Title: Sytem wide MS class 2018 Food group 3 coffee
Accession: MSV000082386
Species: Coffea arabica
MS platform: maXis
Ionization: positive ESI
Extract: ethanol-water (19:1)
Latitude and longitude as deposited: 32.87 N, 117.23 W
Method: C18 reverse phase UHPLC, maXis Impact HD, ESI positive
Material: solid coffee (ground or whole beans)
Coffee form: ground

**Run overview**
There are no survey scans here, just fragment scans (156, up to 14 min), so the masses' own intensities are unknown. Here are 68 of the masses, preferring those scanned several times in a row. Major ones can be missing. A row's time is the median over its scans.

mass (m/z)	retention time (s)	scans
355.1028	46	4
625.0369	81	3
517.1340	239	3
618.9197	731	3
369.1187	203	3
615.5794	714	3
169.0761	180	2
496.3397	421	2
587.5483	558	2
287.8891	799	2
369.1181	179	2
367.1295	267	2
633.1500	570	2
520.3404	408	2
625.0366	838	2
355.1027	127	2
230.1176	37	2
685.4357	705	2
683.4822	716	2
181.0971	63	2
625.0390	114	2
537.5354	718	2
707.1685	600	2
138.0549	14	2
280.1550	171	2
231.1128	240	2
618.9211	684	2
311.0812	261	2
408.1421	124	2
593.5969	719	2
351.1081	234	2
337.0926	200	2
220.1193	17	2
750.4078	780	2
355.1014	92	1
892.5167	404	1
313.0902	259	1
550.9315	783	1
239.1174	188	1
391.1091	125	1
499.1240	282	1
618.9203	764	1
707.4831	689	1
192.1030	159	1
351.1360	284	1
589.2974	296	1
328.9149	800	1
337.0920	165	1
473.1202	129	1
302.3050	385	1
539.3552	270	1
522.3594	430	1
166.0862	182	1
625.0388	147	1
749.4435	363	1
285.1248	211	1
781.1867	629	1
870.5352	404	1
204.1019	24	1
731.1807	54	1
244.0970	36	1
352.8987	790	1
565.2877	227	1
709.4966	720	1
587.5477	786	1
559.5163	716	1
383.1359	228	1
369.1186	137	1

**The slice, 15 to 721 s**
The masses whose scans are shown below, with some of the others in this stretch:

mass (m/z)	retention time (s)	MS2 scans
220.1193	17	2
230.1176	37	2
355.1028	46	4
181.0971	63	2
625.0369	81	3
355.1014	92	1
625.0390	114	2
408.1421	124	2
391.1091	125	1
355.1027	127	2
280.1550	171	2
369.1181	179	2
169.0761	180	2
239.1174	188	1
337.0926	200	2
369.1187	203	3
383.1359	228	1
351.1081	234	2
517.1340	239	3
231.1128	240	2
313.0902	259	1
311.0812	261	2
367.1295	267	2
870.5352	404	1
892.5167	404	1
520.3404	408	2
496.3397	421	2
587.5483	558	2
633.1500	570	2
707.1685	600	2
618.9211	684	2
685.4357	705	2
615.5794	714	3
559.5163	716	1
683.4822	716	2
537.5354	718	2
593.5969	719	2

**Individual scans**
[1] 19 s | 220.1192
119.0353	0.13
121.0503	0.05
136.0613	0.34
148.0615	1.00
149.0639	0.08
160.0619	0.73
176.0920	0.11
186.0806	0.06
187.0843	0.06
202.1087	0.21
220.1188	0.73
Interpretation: [M+H]+ of C10H13N5O, probably Zeatin, CC(=CCNc1nc[nH]c2ncnc1-2)CO. Likely class: Imidazopyrimidines.
Peak formulas, by exact mass: 119.0353 = C5H3N4+ from *c1nc[nH]c2ncnc1-2 | 121.0503 = C5H5N4+ from *c1nc[nH]c2ncnc1-2 | 136.0613 = C5H6N5+ protonated adenine | 148.0615 = C6H6N5+ from *CNc1nc[nH]c2ncnc1-2 | 160.0619 = C7H6N5+ | 176.0920 = C8H10N5+ | 202.1087 = C10H12N5+ | 220.1188 = C10H14N5O+ precursor
Chance of each structure for C10H13N5O [M+H]+: Zeatin, CC(=CCNc1nc[nH]c2ncnc1-2)CO, p=0.70 | CC1(C)OC1CNc1ncnc2nc[nH]c12 (in silico), p=0.03 | other, p=0.27

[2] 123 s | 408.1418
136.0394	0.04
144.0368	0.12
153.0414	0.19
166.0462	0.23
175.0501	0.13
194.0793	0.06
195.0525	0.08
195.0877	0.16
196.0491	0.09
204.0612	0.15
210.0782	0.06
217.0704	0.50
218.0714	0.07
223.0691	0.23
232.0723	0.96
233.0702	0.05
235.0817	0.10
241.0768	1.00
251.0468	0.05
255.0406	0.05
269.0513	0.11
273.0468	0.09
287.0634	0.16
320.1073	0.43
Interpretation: Ranked ion formulas (unconfirmed): C18H22N3O8+ 0.11. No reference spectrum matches.

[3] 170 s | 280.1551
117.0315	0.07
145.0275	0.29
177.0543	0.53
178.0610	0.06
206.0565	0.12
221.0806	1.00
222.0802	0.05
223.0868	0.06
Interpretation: [M]+ of C15H22NO4, probably Feruloylcholine, COc1cc(C=CC(=O)OCC[N+](C)(C)C)ccc1O. Likely class: Cinnamic acids and derivatives.
Peak formulas, by exact mass: 145.0275 = C9H5O2+ | 177.0543 = C10H9O3+ feruloyl acylium | 206.0565 = C11H10O4+• | 221.0806 = C12H13O4+ from *CCOC(=O)C=Cc1ccc(O)c(OC)c1
Chance of each structure for C15H22NO4 [M]+: Feruloylcholine, COc1cc(C=CC(=O)OCC[N+](C)(C)C)ccc1O, p=0.77 | COc1ccc(C=CC(=O)OCC[N+](C)(C)C)cc1O, p=0.05 | other, p=0.18

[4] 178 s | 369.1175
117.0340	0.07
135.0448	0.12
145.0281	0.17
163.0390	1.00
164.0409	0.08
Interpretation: Likely formula C17H20O9 ([M+H]+, ion C17H21O9+). Likely class: Cinnamic acids and derivatives.
Peak formulas, by exact mass: 117.0340 = C8H5O+ | 145.0281 = C9H5O2+ | 163.0390 = C9H7O3+

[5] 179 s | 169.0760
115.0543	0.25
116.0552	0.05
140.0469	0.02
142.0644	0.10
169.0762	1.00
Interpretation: [M+H]+ of C11H8N2; best candidate, uncertain: Norharman, c1ccc2c(c1)[nH]c1cnccc12.
Peak formulas, by exact mass: 115.0543 = C9H7+ | 142.0644 = C10H8N+ | 169.0762 = C11H9N2+ precursor
Chance of each structure for C11H8N2 [M+H]+: Norharman, c1ccc2c(c1)[nH]c1cnccc12, p=0.53 | 5-Carboline, c1ccc2c(c1)[nH]c1ccncc12, p=0.04 | other, p=0.43

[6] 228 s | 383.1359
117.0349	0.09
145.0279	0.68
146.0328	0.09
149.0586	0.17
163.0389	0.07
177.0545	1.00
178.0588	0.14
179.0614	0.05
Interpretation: [M+H]+ of C18H22O9; a weak lead is Methyl 3-O-feruloylquinate, COC(=O)C1(O)CC(O)C(O)C(OC(=O)C=Cc2ccc(O)c(OC)c2)C1 or something close to it.
Peak formulas, by exact mass: 145.0279 = C9H5O2+ | 149.0586 = C9H9O2+ | 163.0389 = C9H7O3+ | 177.0545 = C10H9O3+
Chance of each structure for C18H22O9 [M+H]+: Methyl 3-O-feruloylquinate, COC(=O)C1(O)CC(O)C(O)C(OC(=O)C=Cc2ccc(O)c(OC)c2)C1, p=0.20 | COC(=O)C1(O)CC(O)C(OC(=O)C=Cc2ccc(O)c(OC)c2)C(O)C1, p=0.11 | other, p=0.69

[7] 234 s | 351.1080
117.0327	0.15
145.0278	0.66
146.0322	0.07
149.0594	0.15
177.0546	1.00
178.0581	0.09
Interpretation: Composition C17H19O8+; not identified further. Likely class: Cinnamic acids and derivatives.
Peak formulas, by exact mass: 117.0327 = C8H5O+ | 145.0278 = C9H5O2+ | 149.0594 = C9H9O2+ | 177.0546 = C10H9O3+

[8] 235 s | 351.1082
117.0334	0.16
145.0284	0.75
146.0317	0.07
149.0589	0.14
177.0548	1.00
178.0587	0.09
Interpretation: Composition C17H19O8+; not identified further. Likely class: Cinnamic acids and derivatives.
Peak formulas, by exact mass: 117.0334 = C8H5O+ | 145.0284 = C9H5O2+ | 149.0589 = C9H9O2+ | 177.0548 = C10H9O3+

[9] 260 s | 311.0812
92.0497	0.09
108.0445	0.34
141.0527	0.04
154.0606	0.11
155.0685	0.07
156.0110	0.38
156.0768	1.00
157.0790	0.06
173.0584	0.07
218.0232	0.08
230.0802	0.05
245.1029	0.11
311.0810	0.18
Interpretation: [M+H]+ of C12H14N4O4S, probably Sulfadimethoxine, COc1cc(NS(=O)(=O)c2ccc(N)cc2)nc(OC)n1. Likely class: Benzene and substituted derivatives.
Peak formulas, by exact mass: 92.0497 = C6H6N+ from *c1ccc(N)cc1 | 108.0445 = C6H6NO+ | 154.0606 = C6H8N3O2+ from *Nc1cc(OC)nc(OC)n1 | 156.0110 = C6H6NO2S+ from *S(=O)(=O)c1ccc(N)cc1 | 156.0768 = C6H10N3O2+ from *Nc1cc(OC)nc(OC)n1 | 218.0232 = C6H8N3O4S+ from *S(=O)(=O)Nc1cc(OC)nc(OC)n1 | 245.1029 = C12H13N4O2+ | 311.0810 = C12H15N4O4S+ precursor
Chance of each structure for C12H14N4O4S [M+H]+: Sulfadimethoxine, COc1cc(NS(=O)(=O)c2ccc(N)cc2)nc(OC)n1, p=0.79 | sulphamoprine, COc1cc(OC)nc(NS(=O)(=O)c2ccc(N)cc2)n1, p=0.09 | Sulfadoxine, COc1ncnc(NS(=O)(=O)c2ccc(N)cc2)c1OC, p=0.05 | other, p=0.07

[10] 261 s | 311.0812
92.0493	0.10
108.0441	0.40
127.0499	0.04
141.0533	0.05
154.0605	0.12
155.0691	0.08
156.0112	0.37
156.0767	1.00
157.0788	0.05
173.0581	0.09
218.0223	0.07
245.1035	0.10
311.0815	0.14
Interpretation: [M+H]+ of C12H14N4O4S, probably Sulfadimethoxine, COc1cc(NS(=O)(=O)c2ccc(N)cc2)nc(OC)n1. Likely class: Benzene and substituted derivatives.
Peak formulas, by exact mass: 92.0493 = C6H6N+ from *c1ccc(N)cc1 | 108.0441 = C6H6NO+ | 127.0499 = C5H7N2O2+ | 154.0605 = C6H8N3O2+ from *Nc1cc(OC)nc(OC)n1 | 155.0691 = C8H11O3+ | 156.0112 = C6H6NO2S+ from *S(=O)(=O)c1ccc(N)cc1 | 156.0767 = C6H10N3O2+ from *Nc1cc(OC)nc(OC)n1 | 218.0223 = C6H8N3O4S+ from *S(=O)(=O)Nc1cc(OC)nc(OC)n1 | 245.1035 = C12H13N4O2+ | 311.0815 = C12H15N4O4S+ precursor
Chance of each structure for C12H14N4O4S [M+H]+: Sulfadimethoxine, COc1cc(NS(=O)(=O)c2ccc(N)cc2)nc(OC)n1, p=0.79 | sulphamoprine, COc1cc(OC)nc(NS(=O)(=O)c2ccc(N)cc2)n1, p=0.09 | Sulfadoxine, COc1ncnc(NS(=O)(=O)c2ccc(N)cc2)c1OC, p=0.05 | other, p=0.07

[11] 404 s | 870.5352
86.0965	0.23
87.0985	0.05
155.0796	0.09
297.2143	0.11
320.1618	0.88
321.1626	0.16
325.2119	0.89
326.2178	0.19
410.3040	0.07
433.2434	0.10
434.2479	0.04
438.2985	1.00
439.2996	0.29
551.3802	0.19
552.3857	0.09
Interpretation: Best ion formula, uncertain: C45H72N7O10+.
Peak formulas, by exact mass: 86.0965 = C5H12N+ | 297.2143 = C11H29N4O5+

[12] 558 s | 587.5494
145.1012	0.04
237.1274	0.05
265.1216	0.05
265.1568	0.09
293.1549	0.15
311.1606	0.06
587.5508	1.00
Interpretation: Best ion formula, uncertain: C36H72N2NaO2+. This ion alone may not settle the call.

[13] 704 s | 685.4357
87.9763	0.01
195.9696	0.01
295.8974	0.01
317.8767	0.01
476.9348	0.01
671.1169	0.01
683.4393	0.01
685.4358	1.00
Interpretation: Composition C42H63NaO4P+; not identified further. This ion alone may not settle the call.

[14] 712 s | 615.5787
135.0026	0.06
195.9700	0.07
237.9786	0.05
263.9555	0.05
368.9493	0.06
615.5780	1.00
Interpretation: Composition C38H76N2NaO2+; not identified further. This ion alone may not settle the call.

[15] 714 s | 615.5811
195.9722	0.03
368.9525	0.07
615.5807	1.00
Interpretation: Best ion formula, uncertain: C38H76N2NaO2+. This scan alone may not settle the call.

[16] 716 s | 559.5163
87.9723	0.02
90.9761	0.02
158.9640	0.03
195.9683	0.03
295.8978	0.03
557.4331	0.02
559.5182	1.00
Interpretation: Composition C34H68N2NaO2+; not identified further. This ion alone may not settle the call.

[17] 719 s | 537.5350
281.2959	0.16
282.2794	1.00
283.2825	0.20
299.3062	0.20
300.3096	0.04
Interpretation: [M+H]+ of C34H68N2O2; a weak lead is N-[2-(hexadecanoylamino)ethyl]hexadecanamide, CCCCCCCCCCCCCCCC(=O)NCCNC(=O)CCCCCCCCCCCCCCC or something close to it. Likely class: Fatty Acyls.
Peak formulas, by exact mass: 281.2959 = C18H37N2+ | 282.2794 = C18H36NO+ | 299.3062 = C18H39N2O+

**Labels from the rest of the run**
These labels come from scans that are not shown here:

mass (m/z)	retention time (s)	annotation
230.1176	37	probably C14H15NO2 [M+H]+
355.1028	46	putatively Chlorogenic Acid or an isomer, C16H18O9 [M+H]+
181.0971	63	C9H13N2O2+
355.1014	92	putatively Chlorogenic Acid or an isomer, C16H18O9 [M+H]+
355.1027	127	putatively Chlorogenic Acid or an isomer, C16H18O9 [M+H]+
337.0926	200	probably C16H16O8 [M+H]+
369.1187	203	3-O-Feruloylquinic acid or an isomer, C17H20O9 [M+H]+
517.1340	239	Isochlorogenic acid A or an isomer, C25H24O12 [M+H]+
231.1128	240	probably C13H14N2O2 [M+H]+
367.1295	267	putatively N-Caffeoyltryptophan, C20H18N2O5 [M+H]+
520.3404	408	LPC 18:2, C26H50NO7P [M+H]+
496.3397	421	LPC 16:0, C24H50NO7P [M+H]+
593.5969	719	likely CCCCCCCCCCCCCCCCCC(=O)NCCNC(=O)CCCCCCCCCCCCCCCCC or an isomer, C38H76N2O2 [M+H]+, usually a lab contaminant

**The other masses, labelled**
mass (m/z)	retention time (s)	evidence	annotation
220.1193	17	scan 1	likely Zeatin, C10H13N5O [M+H]+
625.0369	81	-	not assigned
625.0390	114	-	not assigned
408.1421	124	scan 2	not assigned
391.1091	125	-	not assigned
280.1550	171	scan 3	likely Feruloylcholine, C15H22NO4 [M]+
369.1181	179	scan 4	probably C17H20O9 [M+H]+
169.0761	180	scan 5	tentatively Norharman, C11H8N2 [M+H]+
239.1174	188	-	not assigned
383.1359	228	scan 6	tentatively Methyl 3-O-feruloylquinate or an isomer, C18H22O9 [M+H]+
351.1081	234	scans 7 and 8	C17H19O8+
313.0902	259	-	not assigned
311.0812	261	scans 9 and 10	likely Sulfadimethoxine, C12H14N4O4S [M+H]+, often an added standard
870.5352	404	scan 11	tentatively C45H72N7O10+
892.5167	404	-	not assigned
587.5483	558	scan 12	tentatively C36H72N2NaO2+
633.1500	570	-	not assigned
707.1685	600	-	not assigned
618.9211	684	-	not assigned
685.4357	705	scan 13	probably C42H63NaO4P+
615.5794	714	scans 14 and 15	probably C38H76N2NaO2+
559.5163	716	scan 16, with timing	probably [M+Na]+ of the molecule that gives 537.5354 (tentatively N-[2-(hexadecanoylamino)ethyl]hexadecanamide or an isomer), usually a lab contaminant
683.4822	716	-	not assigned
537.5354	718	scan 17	tentatively N-[2-(hexadecanoylamino)ethyl]hexadecanamide or an isomer, C34H68N2O2 [M+H]+, usually a lab contaminant

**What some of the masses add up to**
- At 718 s, 2 masses probably come from one molecule, tentatively N-[2-(hexadecanoylamino)ethyl]hexadecanamide or an isomer (C34H68N2O2), usually a lab contaminant: 537.5354 [M+H]+ and 559.5163 [M+Na]+.